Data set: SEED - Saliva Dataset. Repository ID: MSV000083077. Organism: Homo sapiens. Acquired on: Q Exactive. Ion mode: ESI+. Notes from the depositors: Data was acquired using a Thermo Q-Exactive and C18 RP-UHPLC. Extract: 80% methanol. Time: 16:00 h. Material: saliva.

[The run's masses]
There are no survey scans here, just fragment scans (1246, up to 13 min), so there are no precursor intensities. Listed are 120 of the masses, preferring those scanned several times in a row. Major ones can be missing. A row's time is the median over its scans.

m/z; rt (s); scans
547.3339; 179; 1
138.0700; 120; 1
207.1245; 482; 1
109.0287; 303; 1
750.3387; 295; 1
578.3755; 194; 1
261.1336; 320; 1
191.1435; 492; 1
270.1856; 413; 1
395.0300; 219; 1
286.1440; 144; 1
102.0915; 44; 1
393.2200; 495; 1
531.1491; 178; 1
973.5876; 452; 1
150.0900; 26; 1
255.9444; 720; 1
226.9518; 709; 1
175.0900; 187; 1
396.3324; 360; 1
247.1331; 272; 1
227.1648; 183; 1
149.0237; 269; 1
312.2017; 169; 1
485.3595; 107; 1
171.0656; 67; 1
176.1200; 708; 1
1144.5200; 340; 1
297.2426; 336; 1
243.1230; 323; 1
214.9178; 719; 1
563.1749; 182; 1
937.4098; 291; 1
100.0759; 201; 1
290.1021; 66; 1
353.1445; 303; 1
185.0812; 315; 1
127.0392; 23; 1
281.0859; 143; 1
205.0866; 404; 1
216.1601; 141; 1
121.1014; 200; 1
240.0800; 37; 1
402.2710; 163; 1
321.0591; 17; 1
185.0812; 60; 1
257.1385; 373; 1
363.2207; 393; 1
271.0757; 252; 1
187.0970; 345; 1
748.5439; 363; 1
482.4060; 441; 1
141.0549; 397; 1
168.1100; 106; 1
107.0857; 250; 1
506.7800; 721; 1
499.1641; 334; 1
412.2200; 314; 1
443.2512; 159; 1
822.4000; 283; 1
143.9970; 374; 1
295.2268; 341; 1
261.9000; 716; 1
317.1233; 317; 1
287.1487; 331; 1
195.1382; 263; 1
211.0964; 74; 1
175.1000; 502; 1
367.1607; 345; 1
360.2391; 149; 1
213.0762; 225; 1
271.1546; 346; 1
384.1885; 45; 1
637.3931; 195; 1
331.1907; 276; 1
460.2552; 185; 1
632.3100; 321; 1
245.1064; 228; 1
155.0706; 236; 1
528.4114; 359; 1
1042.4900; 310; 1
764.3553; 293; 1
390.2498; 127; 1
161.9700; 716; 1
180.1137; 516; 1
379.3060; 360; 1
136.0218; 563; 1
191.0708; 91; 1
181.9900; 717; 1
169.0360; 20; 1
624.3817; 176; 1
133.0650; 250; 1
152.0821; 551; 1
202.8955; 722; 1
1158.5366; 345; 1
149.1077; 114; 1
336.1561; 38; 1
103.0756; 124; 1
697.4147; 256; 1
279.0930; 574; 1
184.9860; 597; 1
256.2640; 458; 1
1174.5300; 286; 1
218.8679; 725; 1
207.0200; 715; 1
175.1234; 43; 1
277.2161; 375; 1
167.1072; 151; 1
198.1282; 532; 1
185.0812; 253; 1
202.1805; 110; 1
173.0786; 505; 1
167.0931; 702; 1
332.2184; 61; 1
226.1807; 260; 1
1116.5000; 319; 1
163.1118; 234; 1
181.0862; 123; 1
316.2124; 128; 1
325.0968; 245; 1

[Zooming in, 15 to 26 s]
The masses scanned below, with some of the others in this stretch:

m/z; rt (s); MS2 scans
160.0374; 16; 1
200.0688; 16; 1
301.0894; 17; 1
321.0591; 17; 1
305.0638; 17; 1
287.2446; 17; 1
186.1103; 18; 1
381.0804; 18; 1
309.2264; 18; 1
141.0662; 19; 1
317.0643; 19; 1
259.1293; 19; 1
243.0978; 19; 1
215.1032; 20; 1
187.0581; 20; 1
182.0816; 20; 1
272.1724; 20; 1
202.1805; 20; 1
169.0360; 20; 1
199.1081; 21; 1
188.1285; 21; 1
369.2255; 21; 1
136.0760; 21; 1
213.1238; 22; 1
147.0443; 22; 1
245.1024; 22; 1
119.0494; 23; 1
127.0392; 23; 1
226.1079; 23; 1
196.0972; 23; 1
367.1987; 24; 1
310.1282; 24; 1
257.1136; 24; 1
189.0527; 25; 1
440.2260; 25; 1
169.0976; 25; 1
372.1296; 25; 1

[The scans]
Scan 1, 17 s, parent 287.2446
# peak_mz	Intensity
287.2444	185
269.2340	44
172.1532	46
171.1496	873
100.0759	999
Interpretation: [M+H]+ of C14H30N4O2, probably N1,N12-Diacetylspermine, CC(=O)NCCCNCCCCNCCCNC(C)=O. Class: Carboximidic acids and derivatives.
Assigned peaks:
- 287.2444 = precursor
- 269.2340 = C14H29N4O+ (loss of H2O)
- 171.1496 = C9H19N2O+ (*CCCCNCCCNC(C)=O)
- 100.0759 = C5H10NO+ (*CCCNC(C)=O)
Chance of each structure for C14H30N4O2 [M+H]+:
- N1,N12-Diacetylspermine, CC(=O)NCCCNCCCCNCCCNC(C)=O (73%)
- other (27%)

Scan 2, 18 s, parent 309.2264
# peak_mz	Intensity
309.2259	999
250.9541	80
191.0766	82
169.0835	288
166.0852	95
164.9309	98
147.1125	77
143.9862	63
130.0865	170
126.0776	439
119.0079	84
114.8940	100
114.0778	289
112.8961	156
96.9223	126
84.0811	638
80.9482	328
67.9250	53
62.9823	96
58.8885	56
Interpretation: Appears at about the same time as scan 1, and together they fit one molecule, C14H30N4O2, as [M+H]+ there and [M+Na]+ here. [M+Na]+ of C14H30N4O2; best candidate, uncertain: N1,N12-Diacetylspermine, CC(=O)NCCCNCCCCNCCCNC(C)=O. Class: Carboximidic acids and derivatives. Another ion of the same compound would help confirm this.
Assigned peaks:
- 309.2259 = precursor
- 147.1125 = C6H15N2O2+
- 130.0865 = C6H12NO2+
- 84.0811 = C5H10N+

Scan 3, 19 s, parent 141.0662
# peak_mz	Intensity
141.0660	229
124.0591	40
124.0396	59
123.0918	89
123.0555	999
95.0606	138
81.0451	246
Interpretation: [M+H]+ of C6H8N2O2; best candidate, uncertain: imidazole propionate, O=C(O)CCc1c[nH]cn1. Class: Azoles.
Assigned peaks:
- 141.0660 = precursor
- 124.0396 = C6H6NO2+ (loss of NH3)
- 123.0555 = C6H7N2O+ (loss of H2O)
- 95.0606 = C5H7N2+ (loss of CH2O2)
- 81.0451 = C4H5N2+ (loss of C2H4O2)
Chance of each structure for C6H8N2O2 [M+H]+:
- imidazole propionate, O=C(O)CCc1c[nH]cn1 (52%)
- 2-(1,2-dihydropyrazin-2-yl)acetic acid, O=C(O)CC1C=NC=CN1 (5%)
- other (43%)

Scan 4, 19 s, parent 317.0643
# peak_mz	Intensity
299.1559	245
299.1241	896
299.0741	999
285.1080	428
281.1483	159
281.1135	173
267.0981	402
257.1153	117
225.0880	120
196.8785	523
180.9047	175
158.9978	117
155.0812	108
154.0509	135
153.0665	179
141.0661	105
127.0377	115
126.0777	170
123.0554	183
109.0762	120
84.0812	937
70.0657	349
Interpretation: Fragments with one fitting formula: 154.0509 C7H8NO3+, 153.0665 C7H9N2O2+, 141.0661 C6H9N2O2+, 109.0762 C6H9N2+, 84.0812 C5H10N+, 70.0657 C4H8N+. Commonly read as 84.0812 (lysine or pipecolate immonium), 70.0657 (proline immonium), though other structures fit.

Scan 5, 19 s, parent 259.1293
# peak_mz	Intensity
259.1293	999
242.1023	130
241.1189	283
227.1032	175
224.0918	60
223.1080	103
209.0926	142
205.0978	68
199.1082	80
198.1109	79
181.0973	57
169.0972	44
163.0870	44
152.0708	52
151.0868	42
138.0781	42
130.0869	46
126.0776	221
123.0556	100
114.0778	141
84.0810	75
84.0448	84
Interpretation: C11H19N2O5+; most likely C11H18N2O5 as [M+H]+. No structure assigned.
Assigned peaks:
- 259.1293 = precursor
- 242.1023 = C11H16NO5+ (loss of NH3)
- 241.1189 = C11H17N2O4+ (loss of H2O)
- 227.1032 = C10H15N2O4+ (loss of CH4O)
- 224.0918 = C11H14NO4+ (loss of H2O + NH3)
- 223.1080 = C11H15N2O3+ (loss of 2 H2O)
- 209.0926 = C10H13N2O3+
- 205.0978 = C11H13N2O2+ (loss of 3 H2O)
- 199.1082 = C9H15N2O3+ (loss of C2H4O2)
- 181.0973 = C9H13N2O2+ (loss of C2H6O3)
- 169.0972 = C8H13N2O2+ (loss of C3H6O3)
- 163.0870 = C9H11N2O+
- 152.0708 = C8H10NO2+
- 151.0868 = C8H11N2O+
- 130.0869 = C6H12NO2+
- 123.0556 = C6H7N2O+
- 84.0810 = C5H10N+
- 84.0448 = C4H6NO+

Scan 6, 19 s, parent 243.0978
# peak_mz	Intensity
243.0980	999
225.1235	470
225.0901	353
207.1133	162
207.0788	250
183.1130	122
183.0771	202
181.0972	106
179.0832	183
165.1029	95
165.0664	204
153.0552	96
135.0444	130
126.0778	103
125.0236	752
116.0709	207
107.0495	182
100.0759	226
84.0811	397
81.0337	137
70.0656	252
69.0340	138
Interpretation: Tentative composition C10H15N2O5+.
Assigned peaks:
- 243.0980 = precursor
- 183.0771 = C8H11N2O3+ (loss of C2H4O2)
- 181.0972 = C9H13N2O2+ (loss of CH2O3)
- 165.1029 = C9H13N2O+ (loss of CH2O4)
- 165.0664 = C8H9N2O2+ (loss of C2H6O3)
- 153.0552 = C8H9O3+ (loss of C2H6N2O2)
- 135.0444 = C8H7O2+
- 125.0236 = C6H5O3+
- 116.0709 = C5H10NO2+
- 107.0495 = C7H7O+
- 100.0759 = C5H10NO+
- 84.0811 = C5H10N+
- 81.0337 = C5H5O+
- 70.0656 = C4H8N+
- 69.0340 = C4H5O+

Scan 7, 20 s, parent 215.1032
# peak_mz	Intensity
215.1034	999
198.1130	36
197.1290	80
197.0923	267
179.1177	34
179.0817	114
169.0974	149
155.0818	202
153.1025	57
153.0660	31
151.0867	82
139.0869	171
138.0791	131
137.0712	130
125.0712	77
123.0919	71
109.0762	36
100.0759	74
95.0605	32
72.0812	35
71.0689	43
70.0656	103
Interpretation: C9H15N2O4+; most likely C9H14N2O4 as [M+H]+. No structure assigned.
Assigned peaks:
- 215.1034 = precursor
- 197.0923 = C9H13N2O3+ (loss of H2O)
- 179.0817 = C9H11N2O2+ (loss of 2 H2O)
- 169.0974 = C8H13N2O2+ (loss of CH2O2)
- 155.0818 = C7H11N2O2+ (loss of C2H4O2)
- 153.1025 = C8H13N2O+ (loss of CH2O3)
- 153.0660 = C7H9N2O2+ (loss of C2H6O2)
- 151.0867 = C8H11N2O+ (loss of CH2O2 + H2O)
- 139.0869 = C7H11N2O+ (loss of C2H4O3)
- 138.0791 = C7H10N2O+•
- 137.0712 = C7H9N2O+ (loss of C2H6O3)
- 125.0712 = C6H9N2O+ (loss of C3H6O3)
- 123.0919 = C7H11N2+ (loss of C2H4O4)
- 109.0762 = C6H9N2+
- 100.0759 = C5H10NO+
- 95.0605 = C5H7N2+
- 72.0812 = C4H10N+
- 70.0656 = C4H8N+

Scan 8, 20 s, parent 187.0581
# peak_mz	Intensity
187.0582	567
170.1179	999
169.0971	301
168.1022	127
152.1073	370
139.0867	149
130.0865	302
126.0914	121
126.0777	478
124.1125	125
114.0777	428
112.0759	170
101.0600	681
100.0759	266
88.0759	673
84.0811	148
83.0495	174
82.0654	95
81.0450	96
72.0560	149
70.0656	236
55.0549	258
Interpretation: Fragments with one fitting formula: 101.0600 C5H9O2+, 82.0654 C5H8N+, 81.0450 C4H5N2+, 55.0549 C4H7+.

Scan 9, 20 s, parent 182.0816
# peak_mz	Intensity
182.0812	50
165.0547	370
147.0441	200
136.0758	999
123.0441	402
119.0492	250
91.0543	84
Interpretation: Putatively Tyrosine (C9H11NO3, [M+H]+): NC(Cc1ccc(O)cc1)C(=O)O.
Assigned peaks:
- 182.0812 = precursor
- 165.0547 = C9H9O3+ (loss of NH3)
- 147.0441 = C9H7O2+ (loss of H2O + NH3)
- 136.0758 = C8H10NO+ (loss of CH2O2)
- 123.0441 = C7H7O2+ (loss of C2H5NO)
- 119.0492 = C8H7O+ (loss of CH5NO2)
- 91.0543 = C7H7+ (loss of C2H5NO3)

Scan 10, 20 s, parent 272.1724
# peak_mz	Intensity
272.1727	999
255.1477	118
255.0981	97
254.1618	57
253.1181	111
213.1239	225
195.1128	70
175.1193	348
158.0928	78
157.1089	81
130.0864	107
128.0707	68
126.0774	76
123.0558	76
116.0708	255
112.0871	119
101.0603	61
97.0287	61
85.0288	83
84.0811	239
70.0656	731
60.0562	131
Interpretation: C11H22N5O3+; most likely C11H21N5O3 as [M+H]+. No structure assigned. Class: Carboxylic acids and derivatives.
Assigned peaks:
- 272.1727 = precursor
- 254.1618 = C11H20N5O2+ (loss of H2O)
- 213.1239 = C10H17N2O3+ (loss of CH5N3)
- 195.1128 = C10H15N2O2+ (loss of CH7N3O)
- 175.1193 = C6H15N4O2+ (loss of C5H7NO)
- 158.0928 = C6H12N3O2+
- 157.1089 = C6H13N4O+
- 130.0864 = C6H12NO2+
- 128.0707 = C6H10NO2+
- 123.0558 = C6H7N2O+
- 116.0708 = C5H10NO2+
- 112.0871 = C5H10N3+
- 101.0603 = C5H9O2+
- 97.0287 = C5H5O2+
- 85.0288 = C4H5O2+
- 84.0811 = C5H10N+
- 70.0656 = C4H8N+
Chance of each structure for C11H21N5O3 [M+H]+:
- NC(N)=NCCCC(N)C(=O)N1CCCC1C(=O)O (26%)
- Prolylarginine, N=C(N)NCCCC(NC(=O)C1CCCN1)C(=O)O (11%)
- other (63%)

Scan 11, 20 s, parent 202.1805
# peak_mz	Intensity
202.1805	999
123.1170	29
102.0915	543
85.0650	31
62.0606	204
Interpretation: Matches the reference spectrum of 4-Hydroxy-1-(2-hydroxyethyl)-2,2,6,6-tetramethylpiperidine. Formula C11H23NO2, ion [M+H]+, structure C1C(O)CC(C)(C)N(CCO)C1(C)C. Regioisomers cannot be ruled out by MS2.
Assigned peaks:
- 202.1805 = precursor
- 123.1170 = C9H15+
- 102.0915 = C5H12NO+
- 85.0650 = C5H9O+
- 62.0606 = C2H8NO+

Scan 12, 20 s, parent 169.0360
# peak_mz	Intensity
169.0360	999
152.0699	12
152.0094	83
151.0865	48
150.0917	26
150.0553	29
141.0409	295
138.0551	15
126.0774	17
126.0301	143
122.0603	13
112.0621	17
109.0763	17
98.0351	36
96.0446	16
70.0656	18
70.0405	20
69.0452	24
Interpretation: [M+H]+ of C5H4N4O3, probably Uric acid, O=c1[nH]c(=O)c2[nH]c(O)nc2[nH]1. Class: Imidazopyrimidines.
Assigned peaks:
- 169.0360 = precursor
- 141.0409 = C4H5N4O2+ (loss of CO)
- 126.0301 = C4H4N3O2+ (loss of HNCO)
- 98.0351 = C3H4N3O+ (loss of C2HNO2)
- 69.0452 = C3H5N2+ (loss of C2N2O3)
Chance of each structure for C5H4N4O3 [M+H]+:
- Uric acid, O=c1[nH]c(=O)c2[nH]c(O)nc2[nH]1 (85%)
- 2,4-dihydro-1H-pyrazolo[4,3-d]pyrimidine-3,5,7-trione, O=c1[nH]c(=O)c2[nH][nH]c(=O)c2[nH]1 (4%)
- other (11%)

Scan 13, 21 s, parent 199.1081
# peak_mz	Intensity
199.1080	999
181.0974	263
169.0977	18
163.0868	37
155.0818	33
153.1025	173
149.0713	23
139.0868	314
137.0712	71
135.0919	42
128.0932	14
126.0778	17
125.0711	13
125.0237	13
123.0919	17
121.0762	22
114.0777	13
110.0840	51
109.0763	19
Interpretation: Composition C9H15N2O3+; not identified further.
Assigned peaks:
- 199.1080 = precursor
- 181.0974 = C9H13N2O2+ (loss of H2O)
- 169.0977 = C8H13N2O2+ (loss of CH2O)
- 163.0868 = C9H11N2O+ (loss of 2 H2O)
- 155.0818 = C7H11N2O2+ (loss of C2H4O)
- 153.1025 = C8H13N2O+ (loss of CH2O2)
- 149.0713 = C8H9N2O+
- 139.0868 = C7H11N2O+ (loss of C2H4O2)
- 137.0712 = C7H9N2O+ (loss of C2H6O2)
- 135.0919 = C8H11N2+ (loss of CH2O2 + H2O)
- 125.0711 = C6H9N2O+ (loss of C3H6O2)
- 125.0237 = C6H5O3+ (loss of C3H10N2)
- 123.0919 = C7H11N2+ (loss of C2H4O3)
- 121.0762 = C7H9N2+ (loss of C2H6O3)
- 109.0763 = C6H9N2+ (loss of C3H6O3)

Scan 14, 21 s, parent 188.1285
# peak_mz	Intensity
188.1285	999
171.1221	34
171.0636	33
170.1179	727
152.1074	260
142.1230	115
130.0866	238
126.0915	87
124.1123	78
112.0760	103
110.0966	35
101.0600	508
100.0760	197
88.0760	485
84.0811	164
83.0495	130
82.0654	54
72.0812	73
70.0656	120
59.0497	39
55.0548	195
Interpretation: C9H18NO3+; most likely C9H17NO3 as [M+H]+. No structure assigned.
Assigned peaks:
- 188.1285 = precursor
- 170.1179 = C9H16NO2+ (loss of H2O)
- 152.1074 = C9H14NO+ (loss of 2 H2O)
- 142.1230 = C8H16NO+ (loss of CH2O2)
- 130.0866 = C6H12NO2+ (loss of C3H6O)
- 126.0915 = C7H12NO+ (loss of C2H6O2)
- 124.1123 = C8H14N+ (loss of CH2O2 + H2O)
- 112.0760 = C6H10NO+ (loss of C3H8O2)
- 110.0966 = C7H12N+ (loss of C2H6O3)
- 101.0600 = C5H9O2+ (loss of C4H9NO)
- 100.0760 = C5H10NO+ (loss of C4H8O2)
- 88.0760 = C4H10NO+
- 84.0811 = C5H10N+
- 83.0495 = C5H7O+
- 82.0654 = C5H8N+
- 72.0812 = C4H10N+
- 70.0656 = C4H8N+
- 59.0497 = C3H7O+
- 55.0548 = C4H7+

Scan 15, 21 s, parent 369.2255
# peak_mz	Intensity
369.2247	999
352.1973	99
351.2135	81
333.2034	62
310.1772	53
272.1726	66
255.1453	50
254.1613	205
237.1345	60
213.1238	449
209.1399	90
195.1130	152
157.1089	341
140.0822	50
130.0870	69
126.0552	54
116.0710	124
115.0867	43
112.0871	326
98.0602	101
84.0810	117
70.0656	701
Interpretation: [M+H]+ of C16H28N6O4; probably H-arg-pro-pro-oh sulfate salt, NC(N)=NCCCC(N)C(=O)N1CCCC1C(=O)N1CCCC1C(=O)O or a near isomer. Class: Polypeptides.
Assigned peaks:
- 369.2247 = precursor
- 352.1973 = C16H26N5O4+ (loss of NH3)
- 351.2135 = C16H27N6O3+ (loss of H2O)
- 333.2034 = C16H25N6O2+ (loss of 2 H2O)
- 310.1772 = C15H24N3O4+ (loss of CH5N3)
- 272.1726 = C11H22N5O3+ (loss of C5H7NO)
- 255.1453 = C11H19N4O3+
- 254.1613 = C11H20N5O2+
- 237.1345 = C11H17N4O2+
- 213.1238 = C10H17N2O3+
- 209.1399 = C10H17N4O+
- 195.1130 = C10H15N2O2+
- 157.1089 = C6H13N4O+
- 140.0822 = C6H10N3O+
- 130.0870 = C6H12NO2+
- 126.0552 = C6H8NO2+
- 116.0710 = C5H10NO2+
- 115.0867 = C5H11N2O+
- 112.0871 = C5H10N3+
- 98.0602 = C5H8NO+
- 84.0810 = C5H10N+
- 70.0656 = C4H8N+

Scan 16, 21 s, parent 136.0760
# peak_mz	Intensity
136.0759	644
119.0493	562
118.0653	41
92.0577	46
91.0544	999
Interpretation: Composition C8H10NO+; not identified further. Possibly formed in the source.
Assigned peaks:
- 136.0759 = precursor
- 119.0493 = C8H7O+ (loss of NH3)
- 118.0653 = C8H8N+ (loss of H2O)
- 91.0544 = C7H7+ (loss of CH3NO)

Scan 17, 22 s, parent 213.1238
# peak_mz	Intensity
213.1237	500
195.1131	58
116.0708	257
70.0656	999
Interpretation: Composition C10H17N2O3+; not identified further. Class: Carboxylic acids and derivatives.
Assigned peaks:
- 213.1237 = precursor
- 195.1131 = C10H15N2O2+ (loss of H2O)
- 116.0708 = C5H10NO2+ (loss of C5H7NO)
- 70.0656 = C4H8N+

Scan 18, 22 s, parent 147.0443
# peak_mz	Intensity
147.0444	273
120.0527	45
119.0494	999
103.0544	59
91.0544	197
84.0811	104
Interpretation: Neutral losses: CO to 119.0494. Fragments with one fitting formula: 103.0544 C8H7+, 91.0544 C7H7+, 84.0811 C5H10N+. Commonly read as 91.0544 (benzyl or tropylium), though other structures fit.

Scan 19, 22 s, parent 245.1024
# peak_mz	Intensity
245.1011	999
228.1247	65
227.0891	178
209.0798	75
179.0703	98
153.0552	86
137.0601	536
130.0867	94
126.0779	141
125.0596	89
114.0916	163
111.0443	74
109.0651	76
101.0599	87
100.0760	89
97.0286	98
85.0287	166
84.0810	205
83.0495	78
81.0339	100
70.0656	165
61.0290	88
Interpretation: Neutral losses: C6H10O5 to 83.0495. Fragments with one fitting formula: 153.0552 C8H9O3+, 114.0916 C6H12NO+, 111.0443 C6H7O2+, 109.0651 C7H9O+, 101.0599 C5H9O2+, 100.0760 C5H10NO+, 97.0286 C5H5O2+, 85.0287 C4H5O2+, 84.0810 C5H10N+, 83.0495 C5H7O+, 81.0339 C5H5O+, 70.0656 C4H8N+, 61.0290 C2H5O2+. Commonly read as 84.0810 (lysine or pipecolate immonium), 70.0656 (proline immonium), though other structures fit.

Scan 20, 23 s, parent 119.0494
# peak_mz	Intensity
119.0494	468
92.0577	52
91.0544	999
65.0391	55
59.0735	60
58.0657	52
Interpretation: Composition C8H7O+; not identified further.
Assigned peaks:
- 119.0494 = precursor
- 91.0544 = C7H7+ (loss of CO)
- 65.0391 = C5H5+ (loss of C3H2O)

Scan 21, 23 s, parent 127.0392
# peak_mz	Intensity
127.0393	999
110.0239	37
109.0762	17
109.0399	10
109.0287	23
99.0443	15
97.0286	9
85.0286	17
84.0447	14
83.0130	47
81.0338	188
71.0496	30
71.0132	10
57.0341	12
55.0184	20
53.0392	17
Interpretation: Composition C6H7O3+; not identified further. Class: Pyrans.
Assigned peaks:
- 127.0393 = precursor
- 109.0287 = C6H5O2+ (loss of H2O)
- 99.0443 = C5H7O2+ (loss of CO)
- 97.0286 = C5H5O2+ (loss of CH2O)
- 85.0286 = C4H5O2+ (loss of C2H2O)
- 83.0130 = C4H3O2+ (loss of C2H4O)
- 81.0338 = C5H5O+ (loss of CH2O2)
- 71.0496 = C4H7O+ (loss of C2O2)
- 71.0132 = C3H3O2+ (loss of C3H4O)
- 57.0341 = C3H5O+ (loss of C3H2O2)
- 55.0184 = C3H3O+ (loss of C3H4O2)
- 53.0392 = C4H5+ (loss of C2H2O3)

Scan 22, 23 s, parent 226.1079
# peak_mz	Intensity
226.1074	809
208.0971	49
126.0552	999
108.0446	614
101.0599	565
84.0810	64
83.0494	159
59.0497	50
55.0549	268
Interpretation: C11H16NO4+; most likely C11H15NO4 as [M+H]+. No structure assigned.
Assigned peaks:
- 226.1074 = precursor
- 208.0971 = C11H14NO3+ (loss of H2O)
- 126.0552 = C6H8NO2+
- 108.0446 = C6H6NO+
- 101.0599 = C5H9O2+
- 84.0810 = C5H10N+
- 83.0494 = C5H7O+
- 59.0497 = C3H7O+
- 55.0549 = C4H7+

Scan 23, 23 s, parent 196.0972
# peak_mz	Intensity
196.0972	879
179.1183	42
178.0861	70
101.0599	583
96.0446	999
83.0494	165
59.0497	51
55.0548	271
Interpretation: Composition C10H14NO3+; not identified further.
Assigned peaks:
- 196.0972 = precursor
- 178.0861 = C10H12NO2+ (loss of H2O)
- 101.0599 = C5H9O2+ (loss of C5H5NO)
- 96.0446 = C5H6NO+
- 83.0494 = C5H7O+
- 59.0497 = C3H7O+
- 55.0548 = C4H7+
Chance of each structure for C10H13NO3 [M+H]+:
- 5-(4-oxo-1-pyridinyl)pentanoic acid, O=C(O)CCCCn1ccc(=O)cc1 (14%)
- O=C([O-])CCCC[n+]1cccc(O)c1 (in silico) (3%)
- other (83%)

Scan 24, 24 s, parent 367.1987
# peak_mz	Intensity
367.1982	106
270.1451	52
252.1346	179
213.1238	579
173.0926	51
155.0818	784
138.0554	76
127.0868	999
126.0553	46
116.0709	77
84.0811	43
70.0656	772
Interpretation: [M+H]+ of C17H26N4O5; a weak lead is NCC(=O)N1CCCC1C(=O)N1CCCC1C(=O)N1CCCC1C(=O)O or something close to it. Class: Polypeptides.
Assigned peaks:
- 367.1982 = precursor
- 270.1451 = C12H20N3O4+ (loss of C5H7NO)
- 252.1346 = C12H18N3O3+
- 213.1238 = C10H17N2O3+
- 173.0926 = C7H13N2O3+
- 155.0818 = C7H11N2O2+
- 138.0554 = C7H8NO2+
- 127.0868 = C6H11N2O+
- 126.0553 = C6H8NO2+
- 116.0709 = C5H10NO2+
- 84.0811 = C5H10N+
- 70.0656 = C4H8N+

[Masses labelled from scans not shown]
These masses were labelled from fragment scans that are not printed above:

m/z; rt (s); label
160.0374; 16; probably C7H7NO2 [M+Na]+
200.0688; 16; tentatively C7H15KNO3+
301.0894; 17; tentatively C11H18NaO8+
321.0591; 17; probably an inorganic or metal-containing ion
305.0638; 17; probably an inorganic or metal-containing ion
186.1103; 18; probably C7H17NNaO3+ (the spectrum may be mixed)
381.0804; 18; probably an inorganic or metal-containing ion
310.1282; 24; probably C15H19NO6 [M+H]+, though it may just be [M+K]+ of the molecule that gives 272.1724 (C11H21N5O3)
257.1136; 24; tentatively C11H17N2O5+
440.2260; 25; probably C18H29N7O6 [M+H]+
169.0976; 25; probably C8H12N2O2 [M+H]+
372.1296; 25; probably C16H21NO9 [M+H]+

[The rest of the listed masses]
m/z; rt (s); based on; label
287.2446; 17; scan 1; likely N1,N12-Diacetylspermine, C14H30N4O2 [M+H]+
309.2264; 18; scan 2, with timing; probably [M+Na]+ of the molecule that gives 287.2446 (likely N1,N12-Diacetylspermine)
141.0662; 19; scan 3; tentatively imidazole propionate, C6H8N2O2 [M+H]+
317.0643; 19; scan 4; unknown
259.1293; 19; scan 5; probably C11H18N2O5 [M+H]+
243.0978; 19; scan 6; tentatively C10H15N2O5+
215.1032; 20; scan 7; probably C9H14N2O4 [M+H]+
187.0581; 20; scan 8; unknown
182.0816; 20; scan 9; putatively Tyrosine, C9H11NO3 [M+H]+
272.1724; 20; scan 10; probably C11H21N5O3 [M+H]+
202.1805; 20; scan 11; putatively 4-Hydroxy-1-(2-hydroxyethyl)-2,2,6,6-tetramethylpiperidine, C11H23NO2 [M+H]+, usually a lab contaminant
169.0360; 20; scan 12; likely Uric acid, C5H4N4O3 [M+H]+
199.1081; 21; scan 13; C9H15N2O3+
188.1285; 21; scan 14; probably C9H17NO3 [M+H]+
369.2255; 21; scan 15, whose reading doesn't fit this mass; unknown
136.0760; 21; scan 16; C8H10NO+
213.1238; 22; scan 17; C10H17N2O3+
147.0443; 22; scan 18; unknown
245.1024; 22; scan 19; unknown
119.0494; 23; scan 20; C8H7O+
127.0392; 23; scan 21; C6H7O3+
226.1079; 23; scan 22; probably C11H15NO4 [M+H]+
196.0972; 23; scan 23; C10H14NO3+
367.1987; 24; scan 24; tentatively NCC(=O)N1CCCC1C(=O)N1CCCC1C(=O)N1CCCC1C(=O)O or an isomer, C17H26N4O5 [M+H]+
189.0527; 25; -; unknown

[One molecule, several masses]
- At 17 s, 2 masses probably come from one molecule, likely N1,N12-Diacetylspermine (C14H30N4O2): 287.2446 [M+H]+ and 309.2264 [M+Na]+.